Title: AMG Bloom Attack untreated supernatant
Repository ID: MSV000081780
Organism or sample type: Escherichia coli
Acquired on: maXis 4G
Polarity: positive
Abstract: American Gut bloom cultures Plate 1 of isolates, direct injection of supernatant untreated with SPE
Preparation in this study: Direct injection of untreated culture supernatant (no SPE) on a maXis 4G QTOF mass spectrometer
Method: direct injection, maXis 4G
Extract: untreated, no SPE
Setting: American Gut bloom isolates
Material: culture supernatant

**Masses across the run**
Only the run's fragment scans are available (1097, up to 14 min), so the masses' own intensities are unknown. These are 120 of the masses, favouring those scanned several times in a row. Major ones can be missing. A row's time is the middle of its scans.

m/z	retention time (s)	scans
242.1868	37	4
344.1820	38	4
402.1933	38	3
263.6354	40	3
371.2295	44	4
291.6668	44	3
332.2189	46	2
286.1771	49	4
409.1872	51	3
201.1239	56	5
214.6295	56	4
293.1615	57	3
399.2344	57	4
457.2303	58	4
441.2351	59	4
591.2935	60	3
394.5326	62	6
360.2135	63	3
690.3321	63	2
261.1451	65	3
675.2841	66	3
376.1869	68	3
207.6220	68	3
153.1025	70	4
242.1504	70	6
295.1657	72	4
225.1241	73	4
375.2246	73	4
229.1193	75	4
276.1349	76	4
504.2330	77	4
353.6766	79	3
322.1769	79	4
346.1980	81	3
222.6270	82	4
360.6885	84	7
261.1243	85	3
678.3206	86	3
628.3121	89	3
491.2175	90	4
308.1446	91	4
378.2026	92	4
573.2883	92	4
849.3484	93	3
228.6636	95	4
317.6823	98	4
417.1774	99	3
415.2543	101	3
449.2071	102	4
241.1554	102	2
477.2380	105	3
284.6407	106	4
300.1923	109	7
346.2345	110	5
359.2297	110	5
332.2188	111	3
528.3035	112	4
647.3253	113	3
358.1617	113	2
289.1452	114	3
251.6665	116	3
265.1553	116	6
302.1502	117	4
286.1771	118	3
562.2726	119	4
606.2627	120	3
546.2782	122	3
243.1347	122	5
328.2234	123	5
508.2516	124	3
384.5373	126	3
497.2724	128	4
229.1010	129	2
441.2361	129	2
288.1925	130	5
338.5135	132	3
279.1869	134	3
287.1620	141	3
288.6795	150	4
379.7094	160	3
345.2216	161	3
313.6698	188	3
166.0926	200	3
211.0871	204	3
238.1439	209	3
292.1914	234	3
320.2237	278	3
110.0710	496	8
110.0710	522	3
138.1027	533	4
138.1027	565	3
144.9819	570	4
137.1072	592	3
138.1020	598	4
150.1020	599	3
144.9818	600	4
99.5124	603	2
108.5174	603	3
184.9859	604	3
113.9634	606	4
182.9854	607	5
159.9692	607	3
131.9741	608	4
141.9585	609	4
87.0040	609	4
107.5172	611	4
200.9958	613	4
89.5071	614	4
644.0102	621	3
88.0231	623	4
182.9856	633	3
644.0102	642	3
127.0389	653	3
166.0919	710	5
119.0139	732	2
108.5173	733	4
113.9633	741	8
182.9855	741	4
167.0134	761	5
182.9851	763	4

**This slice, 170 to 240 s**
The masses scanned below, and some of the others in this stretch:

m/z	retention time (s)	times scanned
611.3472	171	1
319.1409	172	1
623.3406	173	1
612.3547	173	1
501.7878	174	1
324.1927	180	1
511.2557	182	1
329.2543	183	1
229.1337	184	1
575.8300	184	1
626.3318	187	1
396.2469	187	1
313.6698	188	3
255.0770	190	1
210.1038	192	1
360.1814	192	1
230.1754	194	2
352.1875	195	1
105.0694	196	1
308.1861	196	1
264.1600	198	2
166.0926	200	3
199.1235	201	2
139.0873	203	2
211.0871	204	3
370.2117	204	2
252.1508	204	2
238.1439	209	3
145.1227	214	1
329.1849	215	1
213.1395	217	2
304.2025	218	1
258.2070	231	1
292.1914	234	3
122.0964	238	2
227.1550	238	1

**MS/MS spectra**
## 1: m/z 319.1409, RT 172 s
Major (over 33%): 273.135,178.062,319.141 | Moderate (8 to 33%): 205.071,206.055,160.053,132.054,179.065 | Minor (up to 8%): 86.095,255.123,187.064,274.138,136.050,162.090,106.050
Likely formula C15H18N4O4 ([M+H]+, ion C15H19N4O4+). (p = 0.96). Likely class: Carboxylic acids and derivatives.
Peaks:
- 319.141 precursor
- 273.135 C14H17N4O2+ loss of CH2O2
- 255.123 C14H15N4O+ loss of CH2O2 + H2O
- 206.055 C9H8N3O3+ loss of C6H11NO
- 205.071 C9H9N4O2+ loss of C6H10O2
- 178.062 C8H8N3O2+ loss of C7H11NO2
- 136.050 C6H6N3O+ loss of C9H13NO3
- 106.050 C3H8NO3+

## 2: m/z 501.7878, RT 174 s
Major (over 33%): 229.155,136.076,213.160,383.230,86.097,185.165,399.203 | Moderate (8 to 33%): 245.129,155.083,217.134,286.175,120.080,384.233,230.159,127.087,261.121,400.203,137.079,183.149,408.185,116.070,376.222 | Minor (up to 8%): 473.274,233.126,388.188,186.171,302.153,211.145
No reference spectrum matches. Formula: undetermined. Low-mass fragments fit 136.076 C8H10NO+, 127.087 C6H11N2O+, 120.080 C8H10N+, 116.070 C5H10NO2+, 86.097 C5H12N+. Commonly read as 136.076 (tyrosine immonium), 120.080 (phenylalanine immonium), 86.097 (leucine or isoleucine immonium), though other structures fit.

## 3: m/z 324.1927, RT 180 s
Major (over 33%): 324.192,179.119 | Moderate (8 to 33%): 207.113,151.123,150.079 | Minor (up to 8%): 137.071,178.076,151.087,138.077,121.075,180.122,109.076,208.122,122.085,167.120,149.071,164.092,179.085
Likely formula C16H25N3O4 ([M+H]+, ion C16H26N3O4+). (p = 0.98). Likely class: Carboxylic acids and derivatives.
Peaks:
- 324.192 precursor
- 207.113 C11H15N2O2+ loss of C5H11NO2
- 179.085 C14H11+
- 164.092 C6H14NO4+ loss of C10H12N2
- 151.123 C9H15N2+ loss of C7H11NO4
- 151.087 C8H11N2O+ loss of C8H15NO3
- 150.079 C8H10N2O+•
- 149.071 C8H9N2O+ loss of C8H17NO3
- 137.071 C7H9N2O+ loss of C9H17NO3
- 109.076 C6H9N2+

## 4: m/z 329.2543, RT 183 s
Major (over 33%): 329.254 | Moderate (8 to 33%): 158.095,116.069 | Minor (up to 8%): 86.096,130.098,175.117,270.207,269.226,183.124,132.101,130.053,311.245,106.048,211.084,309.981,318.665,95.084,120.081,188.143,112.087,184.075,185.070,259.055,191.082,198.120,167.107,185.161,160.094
Tentative composition C16H33N4O3+.

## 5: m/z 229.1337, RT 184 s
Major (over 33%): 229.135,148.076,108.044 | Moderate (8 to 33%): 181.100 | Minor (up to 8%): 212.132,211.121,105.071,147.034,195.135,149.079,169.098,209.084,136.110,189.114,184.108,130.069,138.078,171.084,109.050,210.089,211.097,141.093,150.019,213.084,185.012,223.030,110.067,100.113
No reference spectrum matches. Candidate ion formulas, none certain: C14H17N2O+ 0.73. The first would be C14H16N2O as [M+H]+. Assuming C14H17N2O+: assigned product ions: 148.076 C9H10NO+, 108.044 C6H6NO+, 105.071 C8H9+.

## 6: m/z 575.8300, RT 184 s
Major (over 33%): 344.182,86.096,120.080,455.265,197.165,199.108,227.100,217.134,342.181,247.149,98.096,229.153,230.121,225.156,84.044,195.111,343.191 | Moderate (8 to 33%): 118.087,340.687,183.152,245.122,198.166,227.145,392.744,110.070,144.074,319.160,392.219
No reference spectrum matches. Formula: undetermined. Low-mass fragments fit 120.080 C8H10N+, 98.096 C6H12N+, 86.096 C5H12N+, 84.044 C4H6NO+. Commonly read as 120.080 (phenylalanine immonium), 86.096 (leucine or isoleucine immonium), 84.044 (glutamate or glutamine fragment), though other structures fit.

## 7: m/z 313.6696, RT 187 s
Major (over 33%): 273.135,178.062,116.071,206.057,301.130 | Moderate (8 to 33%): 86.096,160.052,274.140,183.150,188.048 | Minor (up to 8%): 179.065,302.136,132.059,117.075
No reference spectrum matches. Formula: undetermined. Low-mass fragments fit 86.096 C5H12N+. Commonly read as 86.096 (leucine or isoleucine immonium), though other structures fit.

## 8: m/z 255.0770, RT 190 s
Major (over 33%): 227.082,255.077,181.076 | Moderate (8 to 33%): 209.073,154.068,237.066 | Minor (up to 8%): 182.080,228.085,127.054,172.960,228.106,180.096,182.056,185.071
Likely formula C14H10N2O3 ([M+H]+, ion C14H11N2O3+). (p = 0.96).
Peaks:
- 255.077 precursor
- 237.066 C14H9N2O2+ loss of H2O
- 227.082 C13H11N2O2+ loss of CO
- 185.071 C11H9N2O+ loss of C3H2O2
- 181.076 C12H9N2+ loss of C2H2O3
- 127.054 C10H7+ loss of C4H4N2O3
Ranked candidates for C14H10N2O3 [M+H]+:
- 0.15 9H-Pyrido(3,4-b)indole-3-carboxylic acid, 1-acetyl-, CC(=O)c1nc(C(=O)O)cc2c1[nH]c1ccccc12
- 0.10 O=C(O)c1cc2c([nH]c3ccccc32)c(C=CO)n1 (in silico)
- 0.75 not listed

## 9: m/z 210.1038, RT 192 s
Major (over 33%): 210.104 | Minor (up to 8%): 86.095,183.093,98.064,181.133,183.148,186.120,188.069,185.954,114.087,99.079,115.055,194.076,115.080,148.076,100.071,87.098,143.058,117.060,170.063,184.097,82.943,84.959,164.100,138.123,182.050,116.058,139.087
Tentative composition C13H12N3+. A better scan would help confirm this.

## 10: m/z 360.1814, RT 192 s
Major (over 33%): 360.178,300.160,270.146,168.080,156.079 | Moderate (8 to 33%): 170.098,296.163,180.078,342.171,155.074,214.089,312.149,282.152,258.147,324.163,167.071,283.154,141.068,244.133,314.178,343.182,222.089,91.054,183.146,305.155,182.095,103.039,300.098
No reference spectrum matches. Formula: undetermined. Mass differences fit H2O to 342.171, C2H4O2 to 300.160. Low-mass fragments fit 167.071 C9H11O3+, 103.039 C4H7O3+, 91.054 C7H7+. Commonly read as 91.054 (benzyl or tropylium), though other structures fit.

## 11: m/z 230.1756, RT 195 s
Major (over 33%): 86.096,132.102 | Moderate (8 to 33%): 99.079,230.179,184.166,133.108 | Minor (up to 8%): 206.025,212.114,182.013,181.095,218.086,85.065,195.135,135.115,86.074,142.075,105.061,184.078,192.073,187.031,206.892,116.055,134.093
Likely formula C12H23NO3 ([M+H]+, ion C12H24NO3+). (p = 0.92). Likely class: Carboxylic acids and derivatives. A better scan would help confirm this.
Peaks:
- 132.102 C6H14NO2+ loss of C6H10O
- 86.096 C5H12N+ loss of C7H12O3
- 85.065 C5H9O+ loss of C7H15NO2

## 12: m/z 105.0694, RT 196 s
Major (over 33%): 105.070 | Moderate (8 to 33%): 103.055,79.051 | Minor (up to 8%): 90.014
The ion is C8H9+. A better scan would help confirm this.

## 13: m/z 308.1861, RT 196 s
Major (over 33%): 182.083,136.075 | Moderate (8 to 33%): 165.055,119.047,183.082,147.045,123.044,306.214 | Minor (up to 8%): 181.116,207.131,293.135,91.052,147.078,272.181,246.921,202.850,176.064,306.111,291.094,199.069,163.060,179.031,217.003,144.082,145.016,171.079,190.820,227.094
The ion is C17H26NO4+. A better scan would help confirm this.

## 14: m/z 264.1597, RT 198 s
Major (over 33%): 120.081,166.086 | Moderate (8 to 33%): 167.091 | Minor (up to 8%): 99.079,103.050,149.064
Tentatively Phe-C6:0, CCCCCC(=O)NC(Cc1ccccc1)C(=O)O or a related isomer (C15H21NO3, [M+H]+). (p = 0.64). Likely class: Carboxylic acids and derivatives. A better scan would help confirm this.
Peaks:
- 166.086 C9H12NO2+ loss of C6H10O
- 120.081 C8H10N+ loss of C7H12O3
Ranked candidates for C15H21NO3 [M+H]+:
- 0.38 Phe-C6:0, CCCCCC(=O)NC(Cc1ccccc1)C(=O)O
- 0.19 2-(4-methylpentanoylamino)-3-phenylpropanoic acid, CC(C)CCC(=O)NC(Cc1ccccc1)C(=O)O
- 0.43 not listed

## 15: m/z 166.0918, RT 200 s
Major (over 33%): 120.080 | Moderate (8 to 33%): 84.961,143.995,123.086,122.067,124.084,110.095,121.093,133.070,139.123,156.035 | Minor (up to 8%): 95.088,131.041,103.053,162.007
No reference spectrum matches. Formula: undetermined. Mass differences fit HNCO to 123.086.

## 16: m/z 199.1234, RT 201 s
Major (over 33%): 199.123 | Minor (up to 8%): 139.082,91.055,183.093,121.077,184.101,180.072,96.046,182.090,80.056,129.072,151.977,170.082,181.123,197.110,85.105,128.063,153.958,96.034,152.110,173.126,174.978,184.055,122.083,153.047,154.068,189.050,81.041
Tentative composition C13H15N2+.

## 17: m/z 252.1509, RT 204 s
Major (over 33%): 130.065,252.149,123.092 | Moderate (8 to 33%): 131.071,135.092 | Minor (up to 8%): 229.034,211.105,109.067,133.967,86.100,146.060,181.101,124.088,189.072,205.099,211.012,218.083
Likely formula C16H17N3 ([M+H]+, ion C16H18N3+). A better scan would help confirm this. (p = 0.82).
Peaks:
- 252.149 precursor
- 181.101 C14H13+ loss of C2H5N3
- 135.092 C8H11N2+ loss of C8H7N
- 130.065 C9H8N+ loss of C7H10N2
- 124.088 C6H10N3+ loss of C10H8
- 123.092 C7H11N2+ loss of C9H7N

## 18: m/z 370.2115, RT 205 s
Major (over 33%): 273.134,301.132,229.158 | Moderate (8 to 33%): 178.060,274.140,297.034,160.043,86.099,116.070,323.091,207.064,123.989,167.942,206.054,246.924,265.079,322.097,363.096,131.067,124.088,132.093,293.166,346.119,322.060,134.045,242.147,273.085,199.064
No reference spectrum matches. Formula: undetermined. Low-mass fragments fit 116.070 C5H10NO2+.

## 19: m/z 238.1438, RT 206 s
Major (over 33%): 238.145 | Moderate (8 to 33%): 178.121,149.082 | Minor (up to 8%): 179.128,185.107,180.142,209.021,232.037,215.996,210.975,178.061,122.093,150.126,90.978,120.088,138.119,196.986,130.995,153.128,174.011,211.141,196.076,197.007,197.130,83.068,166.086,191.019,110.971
The ion is C13H20NO3+. A better scan would help confirm this.

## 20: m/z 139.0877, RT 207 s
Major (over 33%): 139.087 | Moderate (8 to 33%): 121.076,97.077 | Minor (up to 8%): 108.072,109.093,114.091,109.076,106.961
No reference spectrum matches. Formula: undetermined. Mass differences fit H2O to 121.076, CH2O to 109.076, C2H2O to 97.077. Low-mass fragments fit 121.076 C7H9N2+, 109.076 C6H9N2+.

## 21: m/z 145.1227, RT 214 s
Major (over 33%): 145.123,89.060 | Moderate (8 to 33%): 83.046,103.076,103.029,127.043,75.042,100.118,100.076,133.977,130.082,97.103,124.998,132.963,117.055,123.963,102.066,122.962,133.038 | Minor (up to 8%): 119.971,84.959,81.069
Likely formula C8H16O2 ([M+H]+, ion C8H17O2+).

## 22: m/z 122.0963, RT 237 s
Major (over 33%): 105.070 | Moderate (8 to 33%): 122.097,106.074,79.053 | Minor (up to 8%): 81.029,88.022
The ion is C8H12N+. (p = 0.97). Likely class: Benzene and substituted derivatives. A better scan would help confirm this.
Peaks:
- 122.097 precursor
- 105.070 C8H9+ loss of NH3
- 79.053 C6H7+ loss of C2H5N

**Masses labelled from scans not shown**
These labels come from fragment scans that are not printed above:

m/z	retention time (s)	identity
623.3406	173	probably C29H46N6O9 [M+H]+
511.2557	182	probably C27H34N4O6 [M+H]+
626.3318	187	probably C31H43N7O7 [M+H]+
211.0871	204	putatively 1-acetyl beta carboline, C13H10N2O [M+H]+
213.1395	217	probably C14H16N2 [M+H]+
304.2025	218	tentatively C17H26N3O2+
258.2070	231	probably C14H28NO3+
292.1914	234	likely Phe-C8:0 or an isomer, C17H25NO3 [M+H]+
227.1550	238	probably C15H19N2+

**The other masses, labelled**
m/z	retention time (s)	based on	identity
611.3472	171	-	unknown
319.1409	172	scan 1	probably C15H18N4O4 [M+H]+
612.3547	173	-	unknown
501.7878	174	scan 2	unknown
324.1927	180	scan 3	probably C16H25N3O4 [M+H]+
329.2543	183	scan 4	tentatively C16H33N4O3+
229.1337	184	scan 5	unknown
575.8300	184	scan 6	unknown
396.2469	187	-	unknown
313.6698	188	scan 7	unknown
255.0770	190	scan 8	probably C14H10N2O3 [M+H]+
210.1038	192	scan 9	tentatively C13H12N3+
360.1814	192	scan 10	unknown
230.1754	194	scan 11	probably C12H23NO3 [M+H]+
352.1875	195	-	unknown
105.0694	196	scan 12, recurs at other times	probably C8H9+ (perhaps background, or a peak's tail)
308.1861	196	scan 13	probably C17H26NO4+
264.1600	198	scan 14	tentatively Phe-C6:0 or an isomer, C15H21NO3 [M+H]+
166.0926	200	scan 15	unknown
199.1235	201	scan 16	tentatively C13H15N2+
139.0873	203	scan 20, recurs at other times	unknown (perhaps background, or a peak's tail)
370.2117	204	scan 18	unknown
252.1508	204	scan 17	probably C16H17N3 [M+H]+
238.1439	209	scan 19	probably C13H20NO3+
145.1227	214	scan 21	probably C8H16O2 [M+H]+
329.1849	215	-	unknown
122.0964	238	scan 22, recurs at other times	probably C8H12N+ (perhaps background, or a peak's tail)